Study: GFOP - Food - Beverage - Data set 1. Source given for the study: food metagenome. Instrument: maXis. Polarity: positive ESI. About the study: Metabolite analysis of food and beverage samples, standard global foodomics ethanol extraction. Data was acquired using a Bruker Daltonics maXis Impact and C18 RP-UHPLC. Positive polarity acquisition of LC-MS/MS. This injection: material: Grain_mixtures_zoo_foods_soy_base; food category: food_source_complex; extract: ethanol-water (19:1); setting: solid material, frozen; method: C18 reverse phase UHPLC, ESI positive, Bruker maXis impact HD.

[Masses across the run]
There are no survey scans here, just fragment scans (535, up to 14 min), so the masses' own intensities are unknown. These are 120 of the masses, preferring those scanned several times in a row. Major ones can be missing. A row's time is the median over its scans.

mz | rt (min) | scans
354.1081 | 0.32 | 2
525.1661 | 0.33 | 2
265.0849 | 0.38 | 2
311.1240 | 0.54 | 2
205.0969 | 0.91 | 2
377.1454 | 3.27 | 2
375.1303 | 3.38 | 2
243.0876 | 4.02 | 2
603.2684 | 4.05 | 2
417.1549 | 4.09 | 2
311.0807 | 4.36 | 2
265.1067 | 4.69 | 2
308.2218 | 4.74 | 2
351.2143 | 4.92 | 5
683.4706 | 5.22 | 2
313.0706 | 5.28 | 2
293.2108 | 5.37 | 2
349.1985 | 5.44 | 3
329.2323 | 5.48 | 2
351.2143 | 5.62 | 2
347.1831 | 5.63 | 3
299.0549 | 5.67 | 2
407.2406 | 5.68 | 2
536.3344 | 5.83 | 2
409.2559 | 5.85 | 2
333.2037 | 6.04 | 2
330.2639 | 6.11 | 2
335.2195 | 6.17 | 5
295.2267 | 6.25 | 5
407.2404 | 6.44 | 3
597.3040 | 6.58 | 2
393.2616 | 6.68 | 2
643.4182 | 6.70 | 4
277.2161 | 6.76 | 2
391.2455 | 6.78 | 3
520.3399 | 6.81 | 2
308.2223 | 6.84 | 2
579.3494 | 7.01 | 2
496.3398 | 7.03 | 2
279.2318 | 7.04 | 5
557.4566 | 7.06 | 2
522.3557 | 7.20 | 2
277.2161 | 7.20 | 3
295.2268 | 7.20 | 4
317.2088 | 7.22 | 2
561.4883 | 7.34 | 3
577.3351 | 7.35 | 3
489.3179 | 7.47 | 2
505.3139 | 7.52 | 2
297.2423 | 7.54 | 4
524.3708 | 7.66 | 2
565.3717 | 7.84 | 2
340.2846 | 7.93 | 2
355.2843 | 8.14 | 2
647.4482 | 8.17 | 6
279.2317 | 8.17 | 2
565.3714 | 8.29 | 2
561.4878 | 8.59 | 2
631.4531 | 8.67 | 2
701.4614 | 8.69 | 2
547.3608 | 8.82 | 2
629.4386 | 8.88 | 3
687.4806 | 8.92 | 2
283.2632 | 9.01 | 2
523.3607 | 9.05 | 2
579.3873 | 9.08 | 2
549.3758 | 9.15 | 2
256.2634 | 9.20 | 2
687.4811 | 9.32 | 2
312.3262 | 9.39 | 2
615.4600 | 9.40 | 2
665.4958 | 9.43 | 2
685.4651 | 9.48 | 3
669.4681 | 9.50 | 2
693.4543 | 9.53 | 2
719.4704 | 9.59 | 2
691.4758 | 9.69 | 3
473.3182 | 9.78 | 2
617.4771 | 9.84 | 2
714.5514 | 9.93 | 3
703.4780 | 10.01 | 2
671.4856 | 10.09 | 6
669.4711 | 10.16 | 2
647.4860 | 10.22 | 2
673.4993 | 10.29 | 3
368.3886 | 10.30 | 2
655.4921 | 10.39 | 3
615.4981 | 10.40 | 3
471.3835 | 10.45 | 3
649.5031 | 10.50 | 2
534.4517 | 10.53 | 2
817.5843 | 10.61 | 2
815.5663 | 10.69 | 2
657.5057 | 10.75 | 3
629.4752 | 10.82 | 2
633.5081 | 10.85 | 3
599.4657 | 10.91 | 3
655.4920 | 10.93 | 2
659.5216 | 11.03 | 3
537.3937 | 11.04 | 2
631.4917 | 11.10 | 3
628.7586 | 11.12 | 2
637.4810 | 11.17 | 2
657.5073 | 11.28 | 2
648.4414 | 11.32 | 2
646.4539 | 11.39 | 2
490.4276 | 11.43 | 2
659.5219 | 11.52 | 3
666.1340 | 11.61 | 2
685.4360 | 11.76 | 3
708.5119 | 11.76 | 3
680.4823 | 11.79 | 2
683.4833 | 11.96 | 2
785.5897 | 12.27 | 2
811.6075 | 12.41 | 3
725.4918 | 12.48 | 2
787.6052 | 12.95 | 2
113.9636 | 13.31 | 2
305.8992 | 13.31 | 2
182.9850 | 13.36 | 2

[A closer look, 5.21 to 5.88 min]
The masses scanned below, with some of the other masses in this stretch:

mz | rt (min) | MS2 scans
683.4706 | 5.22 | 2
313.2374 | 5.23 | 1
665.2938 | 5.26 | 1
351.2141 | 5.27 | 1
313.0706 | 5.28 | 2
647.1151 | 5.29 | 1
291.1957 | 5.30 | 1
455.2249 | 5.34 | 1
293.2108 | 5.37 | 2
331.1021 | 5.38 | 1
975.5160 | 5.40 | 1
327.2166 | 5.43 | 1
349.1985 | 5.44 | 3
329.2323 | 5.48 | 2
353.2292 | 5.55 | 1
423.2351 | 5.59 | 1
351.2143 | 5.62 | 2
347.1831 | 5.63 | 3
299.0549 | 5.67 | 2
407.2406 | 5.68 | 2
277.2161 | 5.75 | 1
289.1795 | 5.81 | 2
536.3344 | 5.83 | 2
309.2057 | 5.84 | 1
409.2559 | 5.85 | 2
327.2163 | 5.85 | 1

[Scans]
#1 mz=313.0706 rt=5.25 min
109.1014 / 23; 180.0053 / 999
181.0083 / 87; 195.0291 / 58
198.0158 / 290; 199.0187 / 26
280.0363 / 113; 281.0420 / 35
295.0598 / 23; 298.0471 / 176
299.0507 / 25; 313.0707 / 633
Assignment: Ion C17H13O6+, likely [M+H]+ of C17H12O6; structure open.
Peak assignments: 313.0707 = C17H13O6+ (precursor); 298.0471 = C16H10O6+•; 198.0158 = C8H6O6+•; 195.0291 = C9H7O5+ loss of C8H6O
Possible structures for C17H12O6 [M+H]+ (probability): Betavulgarin, COc1c2c(cc3occ(-c4ccccc4O)c(=O)c13)OCO2 0.49; other 0.51

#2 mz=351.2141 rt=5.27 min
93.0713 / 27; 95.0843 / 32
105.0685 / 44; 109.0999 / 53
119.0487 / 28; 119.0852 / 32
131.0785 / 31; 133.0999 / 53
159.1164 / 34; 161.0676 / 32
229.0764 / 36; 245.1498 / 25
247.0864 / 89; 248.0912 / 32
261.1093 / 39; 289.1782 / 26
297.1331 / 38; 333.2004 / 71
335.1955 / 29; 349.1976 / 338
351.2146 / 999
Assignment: Best ion formula, uncertain: C18H32NaO5+.

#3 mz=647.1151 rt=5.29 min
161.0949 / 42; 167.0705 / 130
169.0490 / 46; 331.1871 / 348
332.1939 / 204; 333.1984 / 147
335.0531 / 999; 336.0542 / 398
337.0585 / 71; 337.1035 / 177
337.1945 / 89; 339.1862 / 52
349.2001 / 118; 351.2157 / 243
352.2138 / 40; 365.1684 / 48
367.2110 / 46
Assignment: Appears at about the same time as scan 1, and together they fit one molecule, C17H12O6, as [M+H]+ there and [2M+Na]+ here. That would make the ion C34H24NaO12+.
Peak assignments: 335.0531 = C17H12NaO6+; 169.0490 = C8H9O4+; 167.0705 = C9H11O3+

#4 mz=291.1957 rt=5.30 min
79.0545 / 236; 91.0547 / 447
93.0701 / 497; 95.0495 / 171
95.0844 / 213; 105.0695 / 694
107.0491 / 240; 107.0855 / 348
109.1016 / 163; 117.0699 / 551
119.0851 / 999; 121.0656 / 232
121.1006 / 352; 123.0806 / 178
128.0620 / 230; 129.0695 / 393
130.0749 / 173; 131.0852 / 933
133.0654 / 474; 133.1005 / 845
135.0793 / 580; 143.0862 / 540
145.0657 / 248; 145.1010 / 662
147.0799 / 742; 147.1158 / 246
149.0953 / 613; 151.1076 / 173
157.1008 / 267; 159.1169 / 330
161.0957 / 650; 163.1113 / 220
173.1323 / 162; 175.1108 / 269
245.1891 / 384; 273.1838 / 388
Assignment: Level 3: related to the [M+H-H2O]+ ion of FA 18:4+1O, CCC=CCC1C(=O)C=CC1CCCCCCCC(=O)O, with +O (+15.9949 Da). Ion formula C18H27O3+. Probably an extra oxygen (hydroxylated or oxidized form); the site is not known. The link is tentative.
Peak assignments: 273.1838 = C18H25O2+ loss of H2O; 175.1108 = C12H15O+ loss of C6H12O2; 173.1323 = C13H17+ loss of C5H10O3; 163.1113 = C11H15O+ loss of C7H12O2; 161.0957 = C11H13O+ loss of C7H14O2; 159.1169 = C12H15+ loss of C6H12O3; 157.1008 = C12H13+ loss of C6H14O3; 149.0953 = C10H13O+ loss of C8H14O2; 147.1158 = C11H15+ loss of C7H12O3; 147.0799 = C10H11O+ loss of C8H16O2; 145.1010 = C11H13+ loss of C7H14O3; 143.0862 = C11H11+ loss of C7H16O3; 135.0793 = C9H11O+ loss of C9H16O2; 133.1005 = C10H13+ loss of C8H14O3; 133.0654 = C9H9O+ loss of C9H18O2; 131.0852 = C10H11+ loss of C8H16O3; 129.0695 = C10H9+ loss of C8H18O3; 123.0806 = C8H11O+ loss of C10H16O2; 121.1006 = C9H13+ loss of C9H14O3; 121.0656 = C8H9O+ loss of C10H18O2; 119.0851 = C9H11+ loss of C9H16O3; 117.0699 = C9H9+ loss of C9H18O3; 109.1016 = C8H13+ loss of C10H14O3; 107.0855 = C8H11+ loss of C10H16O3; 107.0491 = C7H7O+ loss of C11H20O2; 105.0695 = C8H9+ loss of C10H18O3; 95.0495 = C6H7O+ loss of C12H20O2; 93.0701 = C7H9+ loss of C11H18O3; 91.0547 = C7H7+; 79.0545 = C6H7+

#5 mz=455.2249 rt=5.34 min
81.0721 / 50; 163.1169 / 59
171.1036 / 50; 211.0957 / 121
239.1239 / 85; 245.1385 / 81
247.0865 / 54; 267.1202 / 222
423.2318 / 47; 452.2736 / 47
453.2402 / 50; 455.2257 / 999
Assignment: Best ion formula, uncertain: C21H36NaO9+.

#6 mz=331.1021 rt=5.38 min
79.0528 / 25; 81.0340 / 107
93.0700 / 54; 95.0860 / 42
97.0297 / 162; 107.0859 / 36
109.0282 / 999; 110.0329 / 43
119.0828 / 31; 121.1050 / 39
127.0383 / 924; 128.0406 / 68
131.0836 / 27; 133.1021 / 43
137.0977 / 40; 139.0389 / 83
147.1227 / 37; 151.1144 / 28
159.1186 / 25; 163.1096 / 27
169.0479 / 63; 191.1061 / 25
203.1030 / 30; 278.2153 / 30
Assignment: Composition C14H19O9+; not identified further.
Peak assignments: 139.0389 = C7H7O3+ loss of C7H12O6; 127.0383 = C6H7O3+; 109.0282 = C6H5O2+; 95.0860 = C7H11+; 93.0700 = C7H9+; 81.0340 = C5H5O+
Possible structures for C14H20O10 [M+H-H2O]+ (probability): CC(=O)OCC1OC(O)C(OC(C)=O)C(OC(C)=O)C1OC(C)=O 0.18; other 0.82

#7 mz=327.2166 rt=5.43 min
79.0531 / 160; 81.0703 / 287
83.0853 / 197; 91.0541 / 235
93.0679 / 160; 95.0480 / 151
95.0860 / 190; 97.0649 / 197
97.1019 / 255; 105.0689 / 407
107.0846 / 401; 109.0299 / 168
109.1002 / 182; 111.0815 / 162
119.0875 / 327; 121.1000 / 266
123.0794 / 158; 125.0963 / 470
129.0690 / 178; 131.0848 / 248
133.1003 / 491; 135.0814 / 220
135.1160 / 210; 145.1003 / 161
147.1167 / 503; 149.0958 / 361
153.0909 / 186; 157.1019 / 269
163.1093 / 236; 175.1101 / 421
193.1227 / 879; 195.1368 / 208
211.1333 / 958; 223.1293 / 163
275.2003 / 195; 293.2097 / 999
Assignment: Ion C18H31O5+, likely [M+H]+ of C18H30O5; structure open.
Peak assignments: 211.1333 = C12H19O3+ loss of C6H12O2; 193.1227 = C12H17O2+ loss of C6H14O3; 157.1019 = C12H13+; 153.0909 = C9H13O2+ loss of C9H18O3; 149.0958 = C10H13O+ loss of C8H18O4; 147.1167 = C11H15+ loss of C7H16O5; 145.1003 = C11H13+; 135.1160 = C10H15+ loss of C8H16O5; 133.1003 = C10H13+ loss of C8H18O5; 131.0848 = C10H11+; 129.0690 = C10H9+; 125.0963 = C8H13O+; 123.0794 = C8H11O+; 109.1002 = C8H13+; 107.0846 = C8H11+; 105.0689 = C8H9+; 97.1019 = C7H13+; 97.0649 = C6H9O+; 95.0860 = C7H11+; 91.0541 = C7H7+; 83.0853 = C6H11+; 81.0703 = C6H9+

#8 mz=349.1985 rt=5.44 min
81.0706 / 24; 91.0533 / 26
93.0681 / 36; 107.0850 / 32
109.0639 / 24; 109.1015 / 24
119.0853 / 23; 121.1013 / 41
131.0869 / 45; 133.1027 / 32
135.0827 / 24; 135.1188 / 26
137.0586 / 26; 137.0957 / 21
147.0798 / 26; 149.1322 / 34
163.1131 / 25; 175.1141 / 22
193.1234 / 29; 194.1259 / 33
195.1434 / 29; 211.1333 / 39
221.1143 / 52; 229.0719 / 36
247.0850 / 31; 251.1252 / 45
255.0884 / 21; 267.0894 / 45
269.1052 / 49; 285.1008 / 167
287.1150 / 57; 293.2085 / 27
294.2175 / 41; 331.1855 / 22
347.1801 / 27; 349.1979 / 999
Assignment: Elutes with scan 7, and together they fit one molecule, C18H30O5, as [M+H]+ there and [M+Na]+ here. That would make the ion C18H30NaO5+.

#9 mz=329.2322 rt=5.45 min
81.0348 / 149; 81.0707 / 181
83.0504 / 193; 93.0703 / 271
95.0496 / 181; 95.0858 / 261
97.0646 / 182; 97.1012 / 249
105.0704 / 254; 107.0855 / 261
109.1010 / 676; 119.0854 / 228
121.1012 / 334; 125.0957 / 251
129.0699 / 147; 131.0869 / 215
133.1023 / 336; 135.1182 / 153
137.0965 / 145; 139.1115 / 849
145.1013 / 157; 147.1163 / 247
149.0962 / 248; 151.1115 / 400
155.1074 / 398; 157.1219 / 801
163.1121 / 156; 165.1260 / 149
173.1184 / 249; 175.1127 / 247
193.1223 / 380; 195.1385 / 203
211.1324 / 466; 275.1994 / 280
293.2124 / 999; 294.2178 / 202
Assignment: Ion C18H33O5+, likely [M+H]+ of C18H32O5; structure open.
Peak assignments: 275.1994 = C18H27O2+ loss of 3 H2O; 211.1324 = C12H19O3+ loss of C6H14O2; 195.1385 = C12H19O2+ loss of C6H14O3; 163.1121 = C11H15O+; 157.1219 = C9H17O2+ loss of C9H16O3; 155.1074 = C9H15O2+ loss of C9H18O3; 151.1115 = C10H15O+ loss of C8H18O4; 149.0962 = C10H13O+; 147.1163 = C11H15+; 145.1013 = C11H13+; 139.1115 = C9H15O+ loss of C9H18O4; 137.0965 = C9H13O+ loss of C9H20O4; 129.0699 = C10H9+; 125.0957 = C8H13O+; 121.1012 = C9H13+; 119.0854 = C9H11+; 109.1010 = C8H13+; 107.0855 = C8H11+; 105.0704 = C8H9+; 97.1012 = C7H13+; 97.0646 = C6H9O+; 95.0858 = C7H11+; 95.0496 = C6H7O+; 93.0703 = C7H9+; 81.0707 = C6H9+

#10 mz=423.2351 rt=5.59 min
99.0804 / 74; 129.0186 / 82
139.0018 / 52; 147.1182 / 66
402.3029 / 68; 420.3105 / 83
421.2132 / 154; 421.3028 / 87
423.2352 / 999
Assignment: Composition C21H36NaO7+; not identified further. This scan alone may not settle the call.

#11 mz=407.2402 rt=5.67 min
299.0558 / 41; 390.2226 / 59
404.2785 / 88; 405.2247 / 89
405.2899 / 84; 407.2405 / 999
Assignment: Best ion formula, uncertain: C21H36NaO6+. This scan alone may not settle the call.

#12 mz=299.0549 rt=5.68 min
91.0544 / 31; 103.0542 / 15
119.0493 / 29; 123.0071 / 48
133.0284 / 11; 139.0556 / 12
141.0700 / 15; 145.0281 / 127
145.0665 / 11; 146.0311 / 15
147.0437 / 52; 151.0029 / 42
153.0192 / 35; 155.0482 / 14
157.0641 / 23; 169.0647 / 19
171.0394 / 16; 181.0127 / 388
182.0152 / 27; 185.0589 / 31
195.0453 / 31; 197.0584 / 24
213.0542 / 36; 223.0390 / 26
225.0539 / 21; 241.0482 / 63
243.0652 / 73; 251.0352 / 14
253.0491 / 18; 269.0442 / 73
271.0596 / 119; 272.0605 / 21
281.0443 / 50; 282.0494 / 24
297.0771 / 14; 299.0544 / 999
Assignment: Composition C16H11O6+; not identified further.
Peak assignments: 299.0544 = C16H11O6+ (precursor); 281.0443 = C16H9O5+ loss of H2O; 271.0596 = C15H11O5+ loss of CO; 269.0442 = C15H9O5+ loss of CH2O; 253.0491 = C15H9O4+ loss of CH2O2; 243.0652 = C14H11O4+ loss of C2O2; 225.0539 = C14H9O3+ loss of C2H2O3; 213.0542 = C13H9O3+ loss of C3H2O3; 185.0589 = C12H9O2+ loss of C4H2O4; 181.0127 = C8H5O5+ loss of C8H6O; 169.0647 = C12H9O+ loss of C4H2O5; 147.0437 = C9H7O2+ loss of C7H4O4; 145.0281 = C9H5O2+ loss of C7H6O4; 119.0493 = C8H7O+ loss of C8H4O5

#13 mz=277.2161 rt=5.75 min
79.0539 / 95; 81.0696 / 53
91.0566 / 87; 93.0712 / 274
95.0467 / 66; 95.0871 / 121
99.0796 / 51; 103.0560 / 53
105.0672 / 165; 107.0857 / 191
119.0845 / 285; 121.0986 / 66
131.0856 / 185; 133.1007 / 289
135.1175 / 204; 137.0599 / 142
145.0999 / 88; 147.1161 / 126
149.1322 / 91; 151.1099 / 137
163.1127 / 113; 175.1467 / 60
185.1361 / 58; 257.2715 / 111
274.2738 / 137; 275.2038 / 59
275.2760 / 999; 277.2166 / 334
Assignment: Composition C18H29O2+; not identified further.

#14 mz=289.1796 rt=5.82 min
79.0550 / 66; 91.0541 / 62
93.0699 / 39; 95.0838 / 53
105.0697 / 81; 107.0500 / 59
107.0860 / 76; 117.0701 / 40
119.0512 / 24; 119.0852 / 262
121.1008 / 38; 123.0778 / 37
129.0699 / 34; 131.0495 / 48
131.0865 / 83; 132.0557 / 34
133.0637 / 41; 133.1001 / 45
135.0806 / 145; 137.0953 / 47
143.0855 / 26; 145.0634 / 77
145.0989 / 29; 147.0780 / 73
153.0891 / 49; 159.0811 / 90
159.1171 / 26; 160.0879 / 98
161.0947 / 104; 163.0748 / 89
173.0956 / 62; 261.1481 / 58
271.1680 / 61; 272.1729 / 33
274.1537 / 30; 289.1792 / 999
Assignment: Composition C18H25O3+; not identified further.
Peak assignments: 289.1792 = C18H25O3+ (precursor); 271.1680 = C18H23O2+ loss of H2O; 261.1481 = C16H21O3+ loss of C2H4; 173.0956 = C12H13O+ loss of C6H12O2; 163.0748 = C10H11O2+ loss of C8H14O; 160.0879 = C11H12O+•; 159.1171 = C12H15+ loss of C6H10O3; 159.0811 = C11H11O+ loss of C7H14O2; 143.0855 = C11H11+ loss of C7H14O3; 137.0953 = C9H13O+ loss of C9H12O2; 135.0806 = C9H11O+ loss of C9H14O2; 133.1001 = C10H13+ loss of C8H12O3; 133.0637 = C9H9O+ loss of C9H16O2; 131.0495 = C9H7O+ loss of C9H18O2; 129.0699 = C10H9+ loss of C8H16O3; 121.1008 = C9H13+ loss of C9H12O3; 119.0852 = C9H11+ loss of C9H14O3; 117.0701 = C9H9+ loss of C9H16O3; 107.0860 = C8H11+ loss of C10H14O3; 107.0500 = C7H7O+ loss of C11H18O2; 105.0697 = C8H9+ loss of C10H16O3; 93.0699 = C7H9+ loss of C11H16O3; 91.0541 = C7H7+ loss of C11H18O3; 79.0550 = C6H7+

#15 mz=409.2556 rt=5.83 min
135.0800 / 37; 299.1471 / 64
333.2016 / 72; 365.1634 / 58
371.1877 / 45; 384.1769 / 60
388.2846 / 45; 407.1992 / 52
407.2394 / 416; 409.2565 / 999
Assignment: Best ion formula, uncertain: C21H38NaO6+.

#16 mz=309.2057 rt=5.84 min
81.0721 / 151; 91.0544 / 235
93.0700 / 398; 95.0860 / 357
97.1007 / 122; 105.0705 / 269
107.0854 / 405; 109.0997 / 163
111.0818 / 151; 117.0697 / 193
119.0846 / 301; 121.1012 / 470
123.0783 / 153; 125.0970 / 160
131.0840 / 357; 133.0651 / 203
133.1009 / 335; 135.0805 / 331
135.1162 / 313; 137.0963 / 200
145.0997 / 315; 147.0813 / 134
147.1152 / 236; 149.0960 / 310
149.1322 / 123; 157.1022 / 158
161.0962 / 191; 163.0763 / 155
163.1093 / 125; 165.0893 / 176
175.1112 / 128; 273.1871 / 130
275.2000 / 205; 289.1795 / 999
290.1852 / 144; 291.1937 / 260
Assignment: Composition C18H29O4+; not identified further.
Peak assignments: 175.1112 = C12H15O+ loss of C6H14O3; 161.0962 = C11H13O+ loss of C7H16O3; 149.1322 = C11H17+ loss of C7H12O4; 149.0960 = C10H13O+ loss of C8H16O3; 137.0963 = C9H13O+ loss of C9H16O3; 135.1162 = C10H15+ loss of C8H14O4; 135.0805 = C9H11O+ loss of C9H18O3; 133.1009 = C10H13+ loss of C8H16O4; 133.0651 = C9H9O+ loss of C9H20O3; 121.1012 = C9H13+ loss of C9H16O4; 119.0846 = C9H11+ loss of C9H18O4; 117.0697 = C9H9+ loss of C9H20O4; 107.0854 = C8H11+; 105.0705 = C8H9+; 97.1007 = C7H13+; 95.0860 = C7H11+; 93.0700 = C7H9+; 91.0544 = C7H7+

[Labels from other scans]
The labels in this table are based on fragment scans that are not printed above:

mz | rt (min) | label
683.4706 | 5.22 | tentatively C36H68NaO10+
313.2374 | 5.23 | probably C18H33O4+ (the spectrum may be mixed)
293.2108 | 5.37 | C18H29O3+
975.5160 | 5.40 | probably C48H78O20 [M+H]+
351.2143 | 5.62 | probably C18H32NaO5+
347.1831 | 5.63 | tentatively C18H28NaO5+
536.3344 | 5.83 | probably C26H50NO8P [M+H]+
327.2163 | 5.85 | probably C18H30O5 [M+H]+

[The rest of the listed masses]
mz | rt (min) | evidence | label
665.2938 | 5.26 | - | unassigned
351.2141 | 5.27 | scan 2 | tentatively C18H32NaO5+
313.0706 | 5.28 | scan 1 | probably C17H12O6 [M+H]+
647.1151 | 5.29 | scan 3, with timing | probably [2M+Na]+ of the molecule that gives 313.0706 (C17H12O6)
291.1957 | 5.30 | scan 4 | C18H27O3+
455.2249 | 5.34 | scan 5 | tentatively C21H36NaO9+
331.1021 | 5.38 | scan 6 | C14H19O9+
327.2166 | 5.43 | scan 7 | probably C18H30O5 [M+H]+
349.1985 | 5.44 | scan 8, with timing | probably [M+Na]+ of the molecule that gives 327.2166 (C18H30O5)
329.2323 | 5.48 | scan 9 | probably C18H32O5 [M+H]+
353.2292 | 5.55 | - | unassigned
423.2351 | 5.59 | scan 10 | probably C21H36NaO7+
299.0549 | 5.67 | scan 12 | C16H11O6+
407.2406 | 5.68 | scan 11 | tentatively C21H36NaO6+
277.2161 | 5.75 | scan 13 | probably C18H29O2+
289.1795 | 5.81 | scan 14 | C18H25O3+
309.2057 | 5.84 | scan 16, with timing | probably [M+H-H2O]+ of the molecule that gives 327.2163 (C18H30O5)
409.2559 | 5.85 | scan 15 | tentatively C21H38NaO6+

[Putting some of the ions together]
- At 5.28 min, 2 masses probably come from one molecule, C17H12O6: 313.0706 [M+H]+ and 647.1151 [2M+Na]+.
- At 5.43 min, 2 masses probably come from one molecule, C18H30O5: 327.2166 [M+H]+ and 349.1985 [M+Na]+.
- At 5.85 min, 2 masses probably come from one molecule, C18H30O5: 327.2163 [M+H]+ and 309.2057 [M+H-H2O]+.